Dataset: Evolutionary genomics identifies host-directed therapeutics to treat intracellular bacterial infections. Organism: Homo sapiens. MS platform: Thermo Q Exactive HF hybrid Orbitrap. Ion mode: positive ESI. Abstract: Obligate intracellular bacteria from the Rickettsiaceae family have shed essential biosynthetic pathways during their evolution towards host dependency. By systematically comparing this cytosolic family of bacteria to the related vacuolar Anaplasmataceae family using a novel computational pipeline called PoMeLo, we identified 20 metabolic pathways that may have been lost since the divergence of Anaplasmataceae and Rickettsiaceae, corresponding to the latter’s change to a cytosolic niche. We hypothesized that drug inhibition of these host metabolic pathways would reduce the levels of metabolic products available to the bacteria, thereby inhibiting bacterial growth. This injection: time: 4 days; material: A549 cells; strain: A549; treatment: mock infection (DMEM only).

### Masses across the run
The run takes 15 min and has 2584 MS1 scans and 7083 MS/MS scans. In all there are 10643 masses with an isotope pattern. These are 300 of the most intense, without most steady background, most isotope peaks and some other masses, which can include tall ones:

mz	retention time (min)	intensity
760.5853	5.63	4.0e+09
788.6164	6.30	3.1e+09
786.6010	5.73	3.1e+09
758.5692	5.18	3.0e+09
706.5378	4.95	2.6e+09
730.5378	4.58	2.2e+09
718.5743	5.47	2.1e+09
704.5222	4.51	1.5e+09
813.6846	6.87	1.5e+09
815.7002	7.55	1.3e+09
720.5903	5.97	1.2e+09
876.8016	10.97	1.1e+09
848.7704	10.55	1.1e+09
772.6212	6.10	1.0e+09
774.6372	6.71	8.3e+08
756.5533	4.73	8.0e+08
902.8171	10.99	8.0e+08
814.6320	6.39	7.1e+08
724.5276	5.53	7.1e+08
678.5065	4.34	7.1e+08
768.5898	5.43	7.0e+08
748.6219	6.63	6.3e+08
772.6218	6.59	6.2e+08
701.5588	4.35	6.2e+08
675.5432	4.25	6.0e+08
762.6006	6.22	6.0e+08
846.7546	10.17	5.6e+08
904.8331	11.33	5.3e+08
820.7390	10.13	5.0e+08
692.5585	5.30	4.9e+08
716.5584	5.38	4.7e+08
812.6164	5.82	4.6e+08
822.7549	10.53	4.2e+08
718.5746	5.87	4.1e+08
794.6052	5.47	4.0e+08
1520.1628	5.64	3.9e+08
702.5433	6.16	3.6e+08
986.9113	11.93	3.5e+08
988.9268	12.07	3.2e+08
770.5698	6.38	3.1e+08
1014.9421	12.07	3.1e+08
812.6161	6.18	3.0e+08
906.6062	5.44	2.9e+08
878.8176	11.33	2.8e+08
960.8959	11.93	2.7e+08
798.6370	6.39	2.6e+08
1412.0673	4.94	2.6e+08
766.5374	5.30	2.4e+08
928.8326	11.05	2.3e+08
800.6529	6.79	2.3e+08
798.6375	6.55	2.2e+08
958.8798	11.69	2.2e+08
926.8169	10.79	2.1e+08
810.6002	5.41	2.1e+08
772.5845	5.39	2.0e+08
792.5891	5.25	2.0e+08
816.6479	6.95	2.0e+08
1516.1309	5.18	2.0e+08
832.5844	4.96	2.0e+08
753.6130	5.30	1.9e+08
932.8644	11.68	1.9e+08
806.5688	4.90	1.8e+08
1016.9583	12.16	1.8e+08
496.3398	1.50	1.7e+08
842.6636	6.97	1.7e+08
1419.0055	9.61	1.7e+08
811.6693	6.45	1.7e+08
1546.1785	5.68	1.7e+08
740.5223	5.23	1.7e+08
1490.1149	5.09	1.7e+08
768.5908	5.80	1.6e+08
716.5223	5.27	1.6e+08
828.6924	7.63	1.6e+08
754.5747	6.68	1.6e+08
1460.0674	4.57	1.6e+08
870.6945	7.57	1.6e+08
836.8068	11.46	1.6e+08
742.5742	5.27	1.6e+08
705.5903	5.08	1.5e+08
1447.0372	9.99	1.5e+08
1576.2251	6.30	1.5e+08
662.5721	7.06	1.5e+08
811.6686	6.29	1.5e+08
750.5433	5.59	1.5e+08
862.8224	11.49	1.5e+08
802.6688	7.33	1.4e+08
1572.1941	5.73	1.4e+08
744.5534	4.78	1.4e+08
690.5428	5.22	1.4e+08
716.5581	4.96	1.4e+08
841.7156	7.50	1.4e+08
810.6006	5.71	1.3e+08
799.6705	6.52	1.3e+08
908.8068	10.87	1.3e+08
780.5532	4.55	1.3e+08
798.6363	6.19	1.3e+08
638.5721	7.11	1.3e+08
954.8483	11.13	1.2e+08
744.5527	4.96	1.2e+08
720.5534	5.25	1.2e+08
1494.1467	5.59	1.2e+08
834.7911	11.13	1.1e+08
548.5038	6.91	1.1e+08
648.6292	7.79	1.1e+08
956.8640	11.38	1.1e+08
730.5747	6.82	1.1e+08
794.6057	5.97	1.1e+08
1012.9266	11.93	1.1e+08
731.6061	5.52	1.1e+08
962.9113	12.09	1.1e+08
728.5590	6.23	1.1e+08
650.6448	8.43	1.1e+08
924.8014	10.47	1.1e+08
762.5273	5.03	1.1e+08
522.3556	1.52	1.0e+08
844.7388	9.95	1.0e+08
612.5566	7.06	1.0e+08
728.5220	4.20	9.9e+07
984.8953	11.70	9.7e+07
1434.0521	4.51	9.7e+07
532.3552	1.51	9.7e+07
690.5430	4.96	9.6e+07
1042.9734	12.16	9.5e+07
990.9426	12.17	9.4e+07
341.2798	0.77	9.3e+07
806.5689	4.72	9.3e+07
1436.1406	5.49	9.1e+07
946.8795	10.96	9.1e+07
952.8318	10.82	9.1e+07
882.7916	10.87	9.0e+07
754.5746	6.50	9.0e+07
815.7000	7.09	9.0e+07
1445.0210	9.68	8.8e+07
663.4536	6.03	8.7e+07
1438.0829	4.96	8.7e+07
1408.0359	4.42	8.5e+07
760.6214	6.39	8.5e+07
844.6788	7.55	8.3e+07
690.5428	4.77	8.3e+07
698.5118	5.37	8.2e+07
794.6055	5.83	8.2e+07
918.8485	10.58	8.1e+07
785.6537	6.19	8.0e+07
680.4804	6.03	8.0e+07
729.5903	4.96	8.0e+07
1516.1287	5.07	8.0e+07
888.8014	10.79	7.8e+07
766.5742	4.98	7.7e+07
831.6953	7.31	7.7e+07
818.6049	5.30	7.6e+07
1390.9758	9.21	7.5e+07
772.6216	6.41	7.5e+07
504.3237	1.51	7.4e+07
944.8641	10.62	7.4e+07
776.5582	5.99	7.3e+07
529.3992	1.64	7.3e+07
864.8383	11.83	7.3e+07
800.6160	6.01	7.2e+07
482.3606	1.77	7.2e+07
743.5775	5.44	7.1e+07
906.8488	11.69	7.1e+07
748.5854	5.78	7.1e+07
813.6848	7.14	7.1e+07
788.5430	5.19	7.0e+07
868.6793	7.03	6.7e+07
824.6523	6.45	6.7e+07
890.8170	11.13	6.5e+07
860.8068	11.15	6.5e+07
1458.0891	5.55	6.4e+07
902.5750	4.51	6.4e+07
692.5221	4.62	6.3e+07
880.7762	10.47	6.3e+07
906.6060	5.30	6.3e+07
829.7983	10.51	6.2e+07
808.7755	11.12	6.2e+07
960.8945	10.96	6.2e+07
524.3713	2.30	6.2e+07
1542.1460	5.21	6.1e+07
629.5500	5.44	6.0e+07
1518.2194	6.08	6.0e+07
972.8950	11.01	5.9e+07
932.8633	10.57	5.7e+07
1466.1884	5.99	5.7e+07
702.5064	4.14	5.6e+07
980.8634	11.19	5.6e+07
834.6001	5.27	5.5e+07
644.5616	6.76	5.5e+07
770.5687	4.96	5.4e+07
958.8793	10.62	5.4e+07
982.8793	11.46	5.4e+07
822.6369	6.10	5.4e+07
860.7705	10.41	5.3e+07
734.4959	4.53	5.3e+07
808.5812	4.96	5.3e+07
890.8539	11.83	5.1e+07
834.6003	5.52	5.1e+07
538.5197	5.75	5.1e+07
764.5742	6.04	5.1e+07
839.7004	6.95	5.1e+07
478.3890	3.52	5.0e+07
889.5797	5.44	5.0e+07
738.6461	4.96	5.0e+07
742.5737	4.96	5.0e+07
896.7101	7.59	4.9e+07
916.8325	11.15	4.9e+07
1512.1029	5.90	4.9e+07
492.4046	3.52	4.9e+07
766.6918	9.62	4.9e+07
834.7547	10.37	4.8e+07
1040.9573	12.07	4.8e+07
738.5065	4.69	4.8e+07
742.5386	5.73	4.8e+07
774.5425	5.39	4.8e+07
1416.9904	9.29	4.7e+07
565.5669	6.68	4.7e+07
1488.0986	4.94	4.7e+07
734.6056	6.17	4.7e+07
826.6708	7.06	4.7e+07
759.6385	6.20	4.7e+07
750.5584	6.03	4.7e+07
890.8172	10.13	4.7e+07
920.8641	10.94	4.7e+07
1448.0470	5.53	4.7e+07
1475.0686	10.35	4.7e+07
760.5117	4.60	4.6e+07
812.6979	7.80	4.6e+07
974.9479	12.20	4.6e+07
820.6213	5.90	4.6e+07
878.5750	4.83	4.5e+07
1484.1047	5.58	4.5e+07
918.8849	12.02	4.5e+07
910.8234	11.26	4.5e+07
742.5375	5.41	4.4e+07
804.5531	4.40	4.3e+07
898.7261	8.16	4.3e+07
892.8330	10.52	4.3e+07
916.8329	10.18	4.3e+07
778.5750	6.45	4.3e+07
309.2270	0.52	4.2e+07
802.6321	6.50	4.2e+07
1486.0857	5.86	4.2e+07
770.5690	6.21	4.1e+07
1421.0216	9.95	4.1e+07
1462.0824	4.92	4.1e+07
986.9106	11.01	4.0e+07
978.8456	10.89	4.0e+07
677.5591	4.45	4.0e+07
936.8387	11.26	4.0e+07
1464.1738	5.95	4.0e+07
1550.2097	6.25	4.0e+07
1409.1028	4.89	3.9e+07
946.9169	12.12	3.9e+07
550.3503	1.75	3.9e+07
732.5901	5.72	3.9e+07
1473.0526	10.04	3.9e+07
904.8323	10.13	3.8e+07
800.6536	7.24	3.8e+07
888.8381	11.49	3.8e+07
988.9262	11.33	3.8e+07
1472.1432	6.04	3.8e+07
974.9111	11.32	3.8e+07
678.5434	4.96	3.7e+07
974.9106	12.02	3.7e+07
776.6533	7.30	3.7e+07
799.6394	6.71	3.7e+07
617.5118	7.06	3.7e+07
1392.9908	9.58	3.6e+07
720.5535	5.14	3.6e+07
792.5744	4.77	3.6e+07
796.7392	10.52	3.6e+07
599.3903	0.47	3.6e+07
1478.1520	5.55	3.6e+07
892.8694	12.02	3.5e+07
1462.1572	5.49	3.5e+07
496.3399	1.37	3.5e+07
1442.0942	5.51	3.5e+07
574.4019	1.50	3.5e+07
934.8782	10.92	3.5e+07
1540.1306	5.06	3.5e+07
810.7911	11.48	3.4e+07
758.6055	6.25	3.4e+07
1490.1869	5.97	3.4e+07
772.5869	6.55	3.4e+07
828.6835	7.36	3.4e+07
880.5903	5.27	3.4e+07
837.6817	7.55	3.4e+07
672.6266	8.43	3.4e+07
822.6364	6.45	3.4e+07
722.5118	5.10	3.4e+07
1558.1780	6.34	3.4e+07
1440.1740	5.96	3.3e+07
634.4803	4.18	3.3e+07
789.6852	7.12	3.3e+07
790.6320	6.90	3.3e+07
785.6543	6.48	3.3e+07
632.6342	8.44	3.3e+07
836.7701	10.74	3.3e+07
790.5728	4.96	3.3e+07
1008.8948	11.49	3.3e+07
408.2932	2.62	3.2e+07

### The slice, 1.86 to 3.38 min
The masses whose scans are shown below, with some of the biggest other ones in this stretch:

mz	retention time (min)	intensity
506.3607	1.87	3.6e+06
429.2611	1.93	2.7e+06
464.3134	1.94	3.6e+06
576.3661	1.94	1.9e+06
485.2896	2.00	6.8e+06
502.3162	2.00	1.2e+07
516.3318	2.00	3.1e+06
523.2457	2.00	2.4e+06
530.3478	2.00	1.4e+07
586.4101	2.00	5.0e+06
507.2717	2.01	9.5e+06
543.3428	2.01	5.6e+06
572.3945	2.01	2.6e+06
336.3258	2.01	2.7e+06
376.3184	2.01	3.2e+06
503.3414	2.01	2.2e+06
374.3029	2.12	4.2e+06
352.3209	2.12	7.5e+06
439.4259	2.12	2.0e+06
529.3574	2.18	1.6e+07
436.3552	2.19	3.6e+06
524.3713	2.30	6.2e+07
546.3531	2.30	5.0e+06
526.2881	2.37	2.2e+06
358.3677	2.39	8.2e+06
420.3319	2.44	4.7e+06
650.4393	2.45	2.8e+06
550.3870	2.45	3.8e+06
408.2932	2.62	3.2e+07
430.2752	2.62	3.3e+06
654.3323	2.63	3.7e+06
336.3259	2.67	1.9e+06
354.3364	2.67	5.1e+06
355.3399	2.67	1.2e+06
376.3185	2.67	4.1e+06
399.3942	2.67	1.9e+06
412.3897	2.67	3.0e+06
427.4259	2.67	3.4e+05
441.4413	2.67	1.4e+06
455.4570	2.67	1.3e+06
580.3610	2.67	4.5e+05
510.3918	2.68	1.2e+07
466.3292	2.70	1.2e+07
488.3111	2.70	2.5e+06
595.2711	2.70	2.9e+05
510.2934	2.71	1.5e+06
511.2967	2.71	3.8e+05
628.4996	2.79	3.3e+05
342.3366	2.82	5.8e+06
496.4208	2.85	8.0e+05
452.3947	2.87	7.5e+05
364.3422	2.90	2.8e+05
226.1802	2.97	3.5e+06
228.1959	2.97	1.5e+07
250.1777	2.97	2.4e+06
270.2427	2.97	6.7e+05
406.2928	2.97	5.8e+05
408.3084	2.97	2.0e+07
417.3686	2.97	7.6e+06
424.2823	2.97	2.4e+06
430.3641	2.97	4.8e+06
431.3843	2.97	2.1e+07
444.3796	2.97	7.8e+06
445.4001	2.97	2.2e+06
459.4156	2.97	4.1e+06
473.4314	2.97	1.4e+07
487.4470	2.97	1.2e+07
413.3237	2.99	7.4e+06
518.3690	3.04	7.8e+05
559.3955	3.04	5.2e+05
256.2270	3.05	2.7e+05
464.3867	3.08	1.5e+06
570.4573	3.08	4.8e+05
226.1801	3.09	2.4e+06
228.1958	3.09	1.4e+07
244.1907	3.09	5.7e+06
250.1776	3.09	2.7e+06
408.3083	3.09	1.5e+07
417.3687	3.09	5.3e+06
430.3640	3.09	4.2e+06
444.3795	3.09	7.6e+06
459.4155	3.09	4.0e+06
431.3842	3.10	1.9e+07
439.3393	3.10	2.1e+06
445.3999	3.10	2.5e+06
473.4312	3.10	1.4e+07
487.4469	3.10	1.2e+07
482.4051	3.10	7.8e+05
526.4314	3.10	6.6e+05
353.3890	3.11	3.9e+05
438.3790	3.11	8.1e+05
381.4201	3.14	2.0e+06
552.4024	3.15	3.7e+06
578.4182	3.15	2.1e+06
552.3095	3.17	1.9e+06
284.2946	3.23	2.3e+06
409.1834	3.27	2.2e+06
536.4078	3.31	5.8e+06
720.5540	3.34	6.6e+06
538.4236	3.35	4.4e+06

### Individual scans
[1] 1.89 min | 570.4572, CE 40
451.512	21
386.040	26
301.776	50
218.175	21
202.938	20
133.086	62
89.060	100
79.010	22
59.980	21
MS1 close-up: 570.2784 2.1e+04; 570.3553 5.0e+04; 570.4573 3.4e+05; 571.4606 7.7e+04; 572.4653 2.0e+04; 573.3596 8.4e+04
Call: Assigned ions: 133.086 C6H13O3+, 89.060 C4H9O2+. Tentative composition C29H64NO9+.

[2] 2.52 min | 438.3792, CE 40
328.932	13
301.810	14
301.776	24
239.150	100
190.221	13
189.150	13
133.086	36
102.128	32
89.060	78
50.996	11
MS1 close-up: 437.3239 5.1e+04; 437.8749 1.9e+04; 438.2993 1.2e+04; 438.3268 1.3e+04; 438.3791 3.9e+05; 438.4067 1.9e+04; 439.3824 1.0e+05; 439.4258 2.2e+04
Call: Fragment formulas: 239.150 C10H23O6+, 189.150 C10H21O3+. Tentative composition C23H52NO6+.

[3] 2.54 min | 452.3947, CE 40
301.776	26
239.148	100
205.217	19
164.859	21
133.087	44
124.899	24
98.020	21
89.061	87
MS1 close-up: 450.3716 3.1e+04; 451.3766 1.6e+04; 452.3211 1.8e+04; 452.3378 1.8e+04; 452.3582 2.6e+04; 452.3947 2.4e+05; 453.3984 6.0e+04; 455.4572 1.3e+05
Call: Tentative composition C24H54NO6+. This scan alone may not settle the call.

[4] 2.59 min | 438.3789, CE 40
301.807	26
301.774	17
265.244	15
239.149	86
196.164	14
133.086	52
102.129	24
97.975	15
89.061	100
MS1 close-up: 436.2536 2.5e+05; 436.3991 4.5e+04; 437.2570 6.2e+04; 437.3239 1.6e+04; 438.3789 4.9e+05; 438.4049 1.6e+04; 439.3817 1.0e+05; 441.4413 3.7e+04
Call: The ion is C23H52NO6+. This scan alone may not settle the call.

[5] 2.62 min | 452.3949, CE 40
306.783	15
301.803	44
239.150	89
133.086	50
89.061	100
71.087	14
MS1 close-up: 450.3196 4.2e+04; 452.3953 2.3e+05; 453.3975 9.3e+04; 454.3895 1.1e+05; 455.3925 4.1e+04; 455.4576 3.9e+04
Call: Likely CCCCCCCCCCCCCCOCCOCCOCCOCCOCCO or a close isomer (C24H50O6, [M+NH4]+).

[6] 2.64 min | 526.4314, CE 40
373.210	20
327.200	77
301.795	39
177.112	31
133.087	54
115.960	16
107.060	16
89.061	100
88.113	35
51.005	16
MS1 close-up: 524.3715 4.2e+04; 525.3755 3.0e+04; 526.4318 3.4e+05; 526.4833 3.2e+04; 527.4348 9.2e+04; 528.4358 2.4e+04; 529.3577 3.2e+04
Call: Tentative composition C27H60NO8+. This scan alone may not settle the call.

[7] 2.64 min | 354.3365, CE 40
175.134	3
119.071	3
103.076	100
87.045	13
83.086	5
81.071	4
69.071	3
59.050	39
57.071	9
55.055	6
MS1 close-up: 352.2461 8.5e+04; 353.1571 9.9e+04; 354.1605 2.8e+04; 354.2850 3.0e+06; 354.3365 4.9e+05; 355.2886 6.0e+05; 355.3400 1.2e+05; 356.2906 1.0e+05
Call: Tentative composition C22H44NO2+. The spectrum may be mixed.

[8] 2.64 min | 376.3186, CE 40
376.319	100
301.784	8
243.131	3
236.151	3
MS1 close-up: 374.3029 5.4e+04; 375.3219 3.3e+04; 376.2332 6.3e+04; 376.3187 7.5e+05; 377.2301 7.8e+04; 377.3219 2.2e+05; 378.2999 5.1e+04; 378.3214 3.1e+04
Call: Appears at about the same time as scan 7, and together they fit one molecule, C22H43NO2, as [M+H]+ there and [M+Na]+ here. The ion is then C22H43NNaO2+.

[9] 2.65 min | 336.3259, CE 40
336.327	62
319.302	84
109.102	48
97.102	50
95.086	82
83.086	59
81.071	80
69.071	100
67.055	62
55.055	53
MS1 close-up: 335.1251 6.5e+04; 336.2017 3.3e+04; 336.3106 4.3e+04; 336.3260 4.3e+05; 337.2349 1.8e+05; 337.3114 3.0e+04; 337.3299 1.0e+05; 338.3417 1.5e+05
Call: Comes out with scan 7, and the two masses fit one molecule, C22H43NO2, as [M+H]+ there and [M+H-H2O]+ here. Going by this scan only: Tentatively the lipid FA 22:2 amide (C22H41NO, [M+H]+).

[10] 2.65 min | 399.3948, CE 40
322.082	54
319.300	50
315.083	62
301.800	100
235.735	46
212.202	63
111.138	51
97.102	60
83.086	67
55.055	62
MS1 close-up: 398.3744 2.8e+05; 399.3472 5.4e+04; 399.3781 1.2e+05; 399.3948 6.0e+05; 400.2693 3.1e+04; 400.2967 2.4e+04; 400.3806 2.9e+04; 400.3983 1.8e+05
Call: Tentative composition C24H51N2O2+. This scan alone may not settle the call. Some main peaks are unassigned, so the spectrum may be mixed.

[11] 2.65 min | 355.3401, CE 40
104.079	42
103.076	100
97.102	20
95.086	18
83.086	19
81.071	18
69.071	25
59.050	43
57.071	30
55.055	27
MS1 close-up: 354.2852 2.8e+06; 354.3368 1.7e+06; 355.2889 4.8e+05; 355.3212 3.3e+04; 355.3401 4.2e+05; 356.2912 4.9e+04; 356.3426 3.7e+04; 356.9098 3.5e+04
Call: The ion is C22H44NO2+. What was isolated is the M+1 isotope of that ion. The spectrum may be mixed.

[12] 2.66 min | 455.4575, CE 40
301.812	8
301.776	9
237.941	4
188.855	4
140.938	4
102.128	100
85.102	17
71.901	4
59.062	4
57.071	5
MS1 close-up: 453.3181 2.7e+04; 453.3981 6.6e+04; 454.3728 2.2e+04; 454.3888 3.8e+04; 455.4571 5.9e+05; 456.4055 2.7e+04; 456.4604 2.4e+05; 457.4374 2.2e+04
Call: Tentative formulas, best first: C28H59N2O2+ 0.41. Low-mass fragments fit 102.128 C6H16N+, 85.102 C6H13+.

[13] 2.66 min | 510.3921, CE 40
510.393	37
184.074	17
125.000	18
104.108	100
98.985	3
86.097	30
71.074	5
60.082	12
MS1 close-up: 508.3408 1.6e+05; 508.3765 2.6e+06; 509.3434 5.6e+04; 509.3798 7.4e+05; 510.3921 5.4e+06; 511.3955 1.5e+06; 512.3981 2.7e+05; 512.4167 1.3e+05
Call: Assigned ions: 104.108 C5H14NO+, 86.097 C5H12N+. Ion C26H57NO6P+, likely [M+H]+ of C26H56NO6P; structure open. Class: Glycerophospholipids.

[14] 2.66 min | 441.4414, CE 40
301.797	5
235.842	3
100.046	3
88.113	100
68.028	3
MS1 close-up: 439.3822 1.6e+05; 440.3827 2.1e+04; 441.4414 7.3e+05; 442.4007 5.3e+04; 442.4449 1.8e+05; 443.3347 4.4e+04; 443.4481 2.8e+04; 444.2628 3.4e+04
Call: Tentative composition C27H57N2O2+.

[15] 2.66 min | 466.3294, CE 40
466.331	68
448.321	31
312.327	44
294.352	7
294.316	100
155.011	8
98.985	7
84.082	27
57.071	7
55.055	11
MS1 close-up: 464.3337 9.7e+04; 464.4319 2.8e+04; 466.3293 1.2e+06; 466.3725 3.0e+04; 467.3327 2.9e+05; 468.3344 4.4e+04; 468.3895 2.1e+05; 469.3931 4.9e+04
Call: The ion is C23H49NO6P+.

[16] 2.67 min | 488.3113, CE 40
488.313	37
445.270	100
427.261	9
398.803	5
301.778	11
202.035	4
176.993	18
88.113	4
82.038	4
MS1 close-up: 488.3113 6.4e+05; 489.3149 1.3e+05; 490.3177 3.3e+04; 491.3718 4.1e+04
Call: Comes out with scan 15, and together they fit one molecule, C23H48NO6P, as [M+H]+ there and [M+Na]+ here. The ion is then C23H48NNaO6P+.

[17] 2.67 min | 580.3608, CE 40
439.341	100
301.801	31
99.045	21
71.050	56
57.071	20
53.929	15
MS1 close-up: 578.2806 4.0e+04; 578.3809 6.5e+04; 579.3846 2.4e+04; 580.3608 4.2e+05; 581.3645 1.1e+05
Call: Tentative composition C28H55NO9P+. This scan alone may not settle the call.

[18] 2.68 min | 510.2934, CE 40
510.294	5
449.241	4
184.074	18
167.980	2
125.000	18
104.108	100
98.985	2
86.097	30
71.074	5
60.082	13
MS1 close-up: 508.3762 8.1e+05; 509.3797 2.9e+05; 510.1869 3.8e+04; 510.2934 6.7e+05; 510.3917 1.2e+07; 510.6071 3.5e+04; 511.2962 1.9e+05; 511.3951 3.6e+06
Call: Appears at about the same time as scan 15, and the two masses fit one molecule, C23H48NO6P, as [M+H]+ there and [M+2Na-H]+ here. Going by this scan only: Tentative formulas, best first: C27H41N3NaO5+ 0.47. Low-mass fragments fit 104.108 C5H14NO+, 86.097 C5H12N+. Often a marker: 104.108 (choline); isomers are possible. The spectrum may be mixed.

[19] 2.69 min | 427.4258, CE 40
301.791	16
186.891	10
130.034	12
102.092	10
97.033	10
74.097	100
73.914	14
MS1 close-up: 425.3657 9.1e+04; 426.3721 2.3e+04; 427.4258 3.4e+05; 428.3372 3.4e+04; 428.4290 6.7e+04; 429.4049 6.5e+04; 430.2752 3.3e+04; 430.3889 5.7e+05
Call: Tentative formulas, best first: C26H55N2O2+ 0.45. Low-mass fragments fit 102.092 C5H12NO+, 74.097 C4H12N+.

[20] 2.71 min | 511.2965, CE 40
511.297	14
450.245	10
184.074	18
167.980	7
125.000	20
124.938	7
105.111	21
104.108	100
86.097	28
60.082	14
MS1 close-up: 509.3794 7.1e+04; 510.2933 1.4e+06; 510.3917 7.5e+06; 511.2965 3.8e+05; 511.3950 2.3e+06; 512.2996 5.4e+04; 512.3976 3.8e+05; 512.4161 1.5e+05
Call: Low-mass fragments fit 104.108 C5H14NO+, 86.097 C5H12N+. Often a marker: 104.108 (choline); isomers are possible. The spectrum may be mixed.

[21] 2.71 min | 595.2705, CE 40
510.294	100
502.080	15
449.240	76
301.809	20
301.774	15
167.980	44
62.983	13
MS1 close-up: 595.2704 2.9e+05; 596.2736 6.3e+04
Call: Tentative formulas, best first: C33H38F3N4OS+ 0.08.

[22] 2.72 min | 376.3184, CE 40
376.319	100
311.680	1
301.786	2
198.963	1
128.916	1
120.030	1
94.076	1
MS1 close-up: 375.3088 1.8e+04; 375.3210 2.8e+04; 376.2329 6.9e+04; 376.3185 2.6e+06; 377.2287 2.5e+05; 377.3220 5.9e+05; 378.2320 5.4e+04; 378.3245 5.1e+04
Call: Appears at about the same time as scan 7, and together they fit one molecule, C22H43NO2, as [M+H]+ there and [M+Na]+ here. That would make the ion C22H43NNaO2+.

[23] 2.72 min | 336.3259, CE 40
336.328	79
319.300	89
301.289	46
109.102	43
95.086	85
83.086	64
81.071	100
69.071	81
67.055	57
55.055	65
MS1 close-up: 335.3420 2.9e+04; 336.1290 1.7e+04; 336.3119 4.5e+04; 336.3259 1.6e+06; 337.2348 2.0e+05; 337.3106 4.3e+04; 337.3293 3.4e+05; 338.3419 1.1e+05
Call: Appears at about the same time as scan 7, and the two masses fit one molecule, C22H43NO2, as [M+H]+ there and [M+H-H2O]+ here. Going by this scan only: Fragment formulas: 95.086 C7H11+, 83.086 C6H11+, 81.071 C6H9+, 69.071 C5H9+, 67.055 C5H7+, 55.055 C4H7+. Tentatively the lipid FA 22:2 amide (C22H41NO, [M+H]+).

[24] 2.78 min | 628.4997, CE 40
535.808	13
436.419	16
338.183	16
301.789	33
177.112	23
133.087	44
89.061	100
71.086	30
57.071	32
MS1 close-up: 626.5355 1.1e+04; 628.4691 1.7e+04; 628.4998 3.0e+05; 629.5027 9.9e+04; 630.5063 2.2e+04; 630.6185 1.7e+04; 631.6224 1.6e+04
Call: Assigned ions: 133.087 C6H13O3+, 89.061 C4H9O2+, 57.071 C4H9+. Ion C32H70NO10+, likely [M+NH4]+ of C32H66O10; structure open.
Candidates for C32H66O10 [M+NH4]+, with the chance of each: CCCCCCCCCCCCCCOCCOCCOCCOCCOCCOCCOCCOCCOCCO: 50%; something else: 50%

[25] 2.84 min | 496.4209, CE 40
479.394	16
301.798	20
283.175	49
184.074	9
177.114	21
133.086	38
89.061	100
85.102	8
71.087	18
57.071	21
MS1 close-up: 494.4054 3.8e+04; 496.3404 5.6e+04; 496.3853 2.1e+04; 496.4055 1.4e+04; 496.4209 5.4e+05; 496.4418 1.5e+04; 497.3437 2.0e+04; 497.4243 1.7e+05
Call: Ion C26H58NO7+, likely [M+NH4]+ of C26H54O7; structure open.

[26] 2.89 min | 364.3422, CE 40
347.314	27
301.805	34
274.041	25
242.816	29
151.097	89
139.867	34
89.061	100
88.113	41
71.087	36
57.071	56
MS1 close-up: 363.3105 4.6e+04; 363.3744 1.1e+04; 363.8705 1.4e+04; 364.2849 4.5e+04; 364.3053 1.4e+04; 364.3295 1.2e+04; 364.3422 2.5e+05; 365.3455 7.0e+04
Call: The ion is C20H46NO4+.

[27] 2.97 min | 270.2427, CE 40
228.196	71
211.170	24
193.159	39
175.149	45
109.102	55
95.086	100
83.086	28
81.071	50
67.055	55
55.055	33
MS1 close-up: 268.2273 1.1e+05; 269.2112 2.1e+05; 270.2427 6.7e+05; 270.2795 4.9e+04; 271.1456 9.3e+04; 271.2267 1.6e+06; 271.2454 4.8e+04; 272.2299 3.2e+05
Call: The ion is C16H32NO2+.

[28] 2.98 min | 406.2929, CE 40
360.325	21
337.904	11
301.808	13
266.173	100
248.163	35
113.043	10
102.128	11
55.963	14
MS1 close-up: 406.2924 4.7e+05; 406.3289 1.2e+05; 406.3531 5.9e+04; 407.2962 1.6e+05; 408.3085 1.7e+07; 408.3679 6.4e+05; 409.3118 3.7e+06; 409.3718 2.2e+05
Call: Low-mass fragments fit 102.128 C6H16N+.

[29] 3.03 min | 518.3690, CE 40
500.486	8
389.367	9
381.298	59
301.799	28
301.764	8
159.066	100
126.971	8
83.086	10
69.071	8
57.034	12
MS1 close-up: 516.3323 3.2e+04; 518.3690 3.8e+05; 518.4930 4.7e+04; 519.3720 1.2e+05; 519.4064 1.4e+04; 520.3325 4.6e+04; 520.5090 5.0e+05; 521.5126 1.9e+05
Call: Peaks explained: 159.066 C7H11O4+, 83.086 C6H11+, 69.071 C5H9+, 57.034 C3H5O+. Ion C27H52NO8+, likely [M+NH4]+ of C27H48O8; structure open.
Candidates for C27H48O8 [M+NH4]+, with the chance of each: 2,3-diacetyloxypropyl 12-acetyloxyoctadecanoate, CCCCCCC(CCCCCCCCCCC(=O)OCC(COC(C)=O)OC(C)=O)OC(C)=O: 45%; 1,3-diacetyloxypropan-2-yl 12-acetyloxyoctadecanoate, CCCCCCC(CCCCCCCCCCC(=O)OC(COC(C)=O)COC(C)=O)OC(C)=O: 7%; CCCCCCCC(CCCCCCCCCC(=O)OCC(COC(C)=O)OC(C)=O)OC(C)=O: 6%; 2,3-diacetyloxypropyl 9-acetyloxyoctadecanoate, CCCCCCCCCC(CCCCCCCC(=O)OCC(COC(C)=O)OC(C)=O)OC(C)=O: 4%; 1,3-diacetyloxypropan-2-yl 10-acetyloxyoctadecanoate, CCCCCCCCC(CCCCCCCCC(=O)OC(COC(C)=O)COC(C)=O)OC(C)=O: 3%; something else: 35%

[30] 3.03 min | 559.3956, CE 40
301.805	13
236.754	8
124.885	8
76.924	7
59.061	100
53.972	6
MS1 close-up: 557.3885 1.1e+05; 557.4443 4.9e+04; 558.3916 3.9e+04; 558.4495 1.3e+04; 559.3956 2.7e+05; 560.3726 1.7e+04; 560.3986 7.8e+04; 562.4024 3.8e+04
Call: The ion is C29H55N2O8+. This ion alone may not settle the call.

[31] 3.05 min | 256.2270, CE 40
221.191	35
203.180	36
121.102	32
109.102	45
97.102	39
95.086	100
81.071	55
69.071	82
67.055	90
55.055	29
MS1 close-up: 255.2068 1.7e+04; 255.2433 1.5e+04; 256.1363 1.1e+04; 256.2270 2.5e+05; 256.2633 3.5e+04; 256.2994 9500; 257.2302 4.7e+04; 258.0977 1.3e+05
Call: Ion C15H30NO2+, likely [M+NH4]+ of C15H26O2; structure open.

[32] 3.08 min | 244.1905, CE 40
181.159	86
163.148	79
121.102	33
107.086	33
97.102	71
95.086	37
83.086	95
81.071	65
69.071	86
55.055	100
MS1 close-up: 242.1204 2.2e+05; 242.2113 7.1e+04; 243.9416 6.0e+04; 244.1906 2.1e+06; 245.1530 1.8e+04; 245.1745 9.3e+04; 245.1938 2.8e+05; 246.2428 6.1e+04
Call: Assigned product ions: 181.159 C12H21O+, 83.086 C6H11+, 69.071 C5H9+, 55.055 C4H7+. The ion is C13H26NO3+.

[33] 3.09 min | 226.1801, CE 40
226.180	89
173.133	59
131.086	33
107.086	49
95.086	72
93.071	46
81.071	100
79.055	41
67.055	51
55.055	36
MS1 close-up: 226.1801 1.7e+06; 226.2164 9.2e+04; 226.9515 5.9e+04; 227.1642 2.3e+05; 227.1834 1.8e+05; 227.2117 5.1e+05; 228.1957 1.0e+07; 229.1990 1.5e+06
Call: Assigned product ions: 173.133 C13H17+, 107.086 C8H11+, 95.086 C7H11+, 93.071 C7H9+, 81.071 C6H9+, 79.055 C6H7+. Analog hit: Brassylic acid | O=C(O)CCCCCCCCCCCC(=O)O | [M+H-H2O]+ | delta -0.9840 | +HN -O. Ion formula C13H24NO2+. Treat the relationship as a lead only.

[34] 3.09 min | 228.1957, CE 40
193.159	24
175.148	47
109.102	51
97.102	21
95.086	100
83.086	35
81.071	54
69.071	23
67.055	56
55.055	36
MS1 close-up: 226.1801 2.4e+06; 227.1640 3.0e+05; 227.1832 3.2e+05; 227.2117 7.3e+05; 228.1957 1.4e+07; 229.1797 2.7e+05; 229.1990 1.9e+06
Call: The ion is C13H26NO2+.

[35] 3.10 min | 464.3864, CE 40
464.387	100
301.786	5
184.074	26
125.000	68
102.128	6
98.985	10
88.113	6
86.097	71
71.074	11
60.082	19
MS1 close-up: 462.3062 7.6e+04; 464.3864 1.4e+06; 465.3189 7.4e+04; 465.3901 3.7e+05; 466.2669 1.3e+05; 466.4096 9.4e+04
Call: The ion is C25H55NO4P+.

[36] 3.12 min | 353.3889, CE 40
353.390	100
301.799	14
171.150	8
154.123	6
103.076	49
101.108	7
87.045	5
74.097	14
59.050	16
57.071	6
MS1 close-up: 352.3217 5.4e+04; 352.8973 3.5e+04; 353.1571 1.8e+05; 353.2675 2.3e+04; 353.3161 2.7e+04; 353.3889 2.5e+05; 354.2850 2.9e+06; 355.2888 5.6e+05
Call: Low-mass fragments fit 103.076 C5H11O2+, 101.108 C5H13N2+, 87.045 C4H7O2+, 74.097 C4H12N+. The spectrum may be mixed.

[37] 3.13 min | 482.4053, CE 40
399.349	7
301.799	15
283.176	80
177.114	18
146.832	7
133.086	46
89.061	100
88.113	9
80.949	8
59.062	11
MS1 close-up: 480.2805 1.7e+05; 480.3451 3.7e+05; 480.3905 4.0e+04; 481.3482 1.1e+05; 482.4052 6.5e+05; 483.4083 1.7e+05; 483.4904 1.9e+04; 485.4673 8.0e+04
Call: Ion C25H56NO7+, likely [M+NH4]+ of C25H52O7; structure open.
Candidates for C25H52O7 [M+NH4]+, with the chance of each: CCCCCCCCCCCCCOCCOCCOCCOCCOCCOCCO: 28%; CCCCCCCCCCCC(C)OCCOCCOCCOCCOCCOCCO (in silico): 6%; something else: 66%

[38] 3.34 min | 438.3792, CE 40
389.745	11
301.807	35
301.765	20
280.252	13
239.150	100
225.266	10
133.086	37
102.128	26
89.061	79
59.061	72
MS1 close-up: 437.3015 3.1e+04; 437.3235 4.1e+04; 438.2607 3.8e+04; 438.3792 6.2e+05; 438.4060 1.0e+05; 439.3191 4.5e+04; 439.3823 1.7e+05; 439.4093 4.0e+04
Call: The ion is C23H52NO6+. Class: Organooxygen compounds. This scan alone may not settle the call.

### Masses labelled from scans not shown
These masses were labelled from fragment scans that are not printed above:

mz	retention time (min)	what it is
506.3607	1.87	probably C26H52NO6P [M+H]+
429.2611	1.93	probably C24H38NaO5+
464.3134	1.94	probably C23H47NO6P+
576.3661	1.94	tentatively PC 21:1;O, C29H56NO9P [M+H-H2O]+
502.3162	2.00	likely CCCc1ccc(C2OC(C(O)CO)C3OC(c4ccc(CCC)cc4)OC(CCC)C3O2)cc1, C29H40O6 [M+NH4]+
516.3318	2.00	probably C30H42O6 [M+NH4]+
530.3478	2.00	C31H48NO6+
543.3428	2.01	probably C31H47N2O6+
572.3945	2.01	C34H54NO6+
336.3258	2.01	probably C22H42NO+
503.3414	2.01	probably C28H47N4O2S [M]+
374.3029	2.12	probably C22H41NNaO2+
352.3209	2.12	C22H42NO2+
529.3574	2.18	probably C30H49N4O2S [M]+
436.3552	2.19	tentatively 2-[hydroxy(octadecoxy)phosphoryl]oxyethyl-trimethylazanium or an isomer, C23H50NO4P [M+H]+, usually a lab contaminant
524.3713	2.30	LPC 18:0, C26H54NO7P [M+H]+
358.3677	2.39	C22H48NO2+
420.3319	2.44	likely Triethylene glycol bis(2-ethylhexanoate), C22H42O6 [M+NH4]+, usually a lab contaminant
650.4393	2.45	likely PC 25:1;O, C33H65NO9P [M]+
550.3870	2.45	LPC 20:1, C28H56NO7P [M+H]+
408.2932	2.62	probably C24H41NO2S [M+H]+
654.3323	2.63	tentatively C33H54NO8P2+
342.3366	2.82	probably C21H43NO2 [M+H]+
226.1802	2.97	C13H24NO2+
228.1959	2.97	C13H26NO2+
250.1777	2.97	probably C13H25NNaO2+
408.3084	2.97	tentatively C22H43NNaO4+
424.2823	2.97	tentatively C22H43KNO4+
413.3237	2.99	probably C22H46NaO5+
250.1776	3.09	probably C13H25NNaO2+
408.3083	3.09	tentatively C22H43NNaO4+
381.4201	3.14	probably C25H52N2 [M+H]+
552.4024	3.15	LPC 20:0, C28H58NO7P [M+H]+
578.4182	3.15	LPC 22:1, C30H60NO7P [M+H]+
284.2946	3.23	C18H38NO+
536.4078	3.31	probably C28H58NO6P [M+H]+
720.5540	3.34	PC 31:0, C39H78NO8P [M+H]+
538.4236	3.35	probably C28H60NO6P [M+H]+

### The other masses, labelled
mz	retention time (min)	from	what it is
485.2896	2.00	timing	probably [M+H]+ of the molecule that gives 502.3162 (C29H40O6)
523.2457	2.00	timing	probably [M+K]+ of the molecule that gives 502.3162 (C29H40O6)
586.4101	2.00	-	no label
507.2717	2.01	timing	probably [M+Na]+ of the molecule that gives 502.3162 (C29H40O6)
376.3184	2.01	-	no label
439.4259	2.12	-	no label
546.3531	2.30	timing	probably [M+Na]+ of the molecule that gives 524.3713 (LPC 18:0)
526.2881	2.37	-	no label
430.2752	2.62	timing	probably [M+Na]+ of the molecule that gives 408.2932 (C24H41NO2S)
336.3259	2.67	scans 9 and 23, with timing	tentatively FA 22:2 amide, C22H41NO [M+H]+, usually a lab contaminant, though it may just be [M+H-H2O]+ of the molecule that gives 354.3364 (tentatively C22H43NO2)
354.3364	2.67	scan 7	tentatively C22H44NO2+ (the spectrum may be mixed), which with 376.3185 fits [M+H]+ of C22H43NO2
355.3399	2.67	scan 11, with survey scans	probably an isotope peak of 354.3364
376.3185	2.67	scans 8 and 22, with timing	probably [M+Na]+ of the molecule that gives 354.3364 (tentatively C22H43NO2)
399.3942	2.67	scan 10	tentatively C24H51N2O2+ (the spectrum may be mixed)
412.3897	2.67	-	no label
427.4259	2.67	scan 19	no label
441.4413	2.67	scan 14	tentatively C27H57N2O2+
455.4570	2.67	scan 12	no label
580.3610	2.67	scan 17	tentatively C28H55NO9P+
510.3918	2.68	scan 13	probably C26H56NO6P [M+H]+
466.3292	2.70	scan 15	probably C23H49NO6P+, which with 488.3111 and 510.2934 fits [M+H]+ of C23H48NO6P
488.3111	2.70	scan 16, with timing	probably [M+Na]+ of the molecule that gives 466.3292 (C23H48NO6P)
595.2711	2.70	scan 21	no label
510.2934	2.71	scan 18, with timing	probably [M+2Na-H]+ of the molecule that gives 466.3292 (C23H48NO6P)
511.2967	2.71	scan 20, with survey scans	probably an isotope peak of 510.2934
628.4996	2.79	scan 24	probably C32H66O10 [M+NH4]+
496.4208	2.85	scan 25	probably C26H54O7 [M+NH4]+
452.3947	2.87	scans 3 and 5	likely CCCCCCCCCCCCCCOCCOCCOCCOCCOCCO or an isomer, C24H50O6 [M+NH4]+, usually a lab contaminant
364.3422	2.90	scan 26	C20H46NO4+
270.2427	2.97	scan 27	C16H32NO2+
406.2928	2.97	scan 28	no label
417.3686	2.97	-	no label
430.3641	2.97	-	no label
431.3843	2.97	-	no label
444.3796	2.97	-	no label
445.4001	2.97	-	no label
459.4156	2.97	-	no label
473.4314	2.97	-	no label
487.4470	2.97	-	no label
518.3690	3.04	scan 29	probably C27H48O8 [M+NH4]+
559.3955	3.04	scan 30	probably C29H55N2O8+
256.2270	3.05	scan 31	probably C15H26O2 [M+NH4]+
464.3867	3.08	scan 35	C25H55NO4P+
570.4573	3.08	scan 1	tentatively C29H64NO9+
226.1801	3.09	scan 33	C13H24NO2+
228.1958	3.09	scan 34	C13H26NO2+
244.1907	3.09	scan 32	C13H26NO3+
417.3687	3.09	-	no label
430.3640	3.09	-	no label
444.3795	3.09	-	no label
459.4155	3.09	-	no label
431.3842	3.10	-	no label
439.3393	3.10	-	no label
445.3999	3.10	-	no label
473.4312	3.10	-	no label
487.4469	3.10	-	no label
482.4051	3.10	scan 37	probably C25H52O7 [M+NH4]+
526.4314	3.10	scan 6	tentatively C27H60NO8+
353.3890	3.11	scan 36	no label
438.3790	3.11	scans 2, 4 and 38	tentatively C23H52NO6+
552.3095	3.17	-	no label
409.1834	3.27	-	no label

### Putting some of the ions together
- At 2.00 min, 4 masses probably come from one molecule, likely CCCc1ccc(C2OC(C(O)CO)C3OC(c4ccc(CCC)cc4)OC(CCC)C3O2)cc1 (C29H40O6): 502.3162 [M+NH4]+, 485.2896 [M+H]+, 507.2717 [M+Na]+ and 523.2457 [M+K]+.
- At 2.30 min, 2 masses probably come from one molecule, LPC 18:0 (C26H54NO7P): 524.3713 [M+H]+ and 546.3531 [M+Na]+.
- At 2.62 min, 2 masses probably come from one molecule, C24H41NO2S: 408.2932 [M+H]+ and 430.2752 [M+Na]+.
- At 2.67 min, 2 masses probably come from one molecule, C22H43NO2: 354.3364 [M+H]+ and 376.3185 [M+Na]+.
- At 2.70 min, 3 masses probably come from one molecule, C23H48NO6P: 466.3292 [M+H]+, 488.3111 [M+Na]+ and 510.2934 [M+2Na-H]+.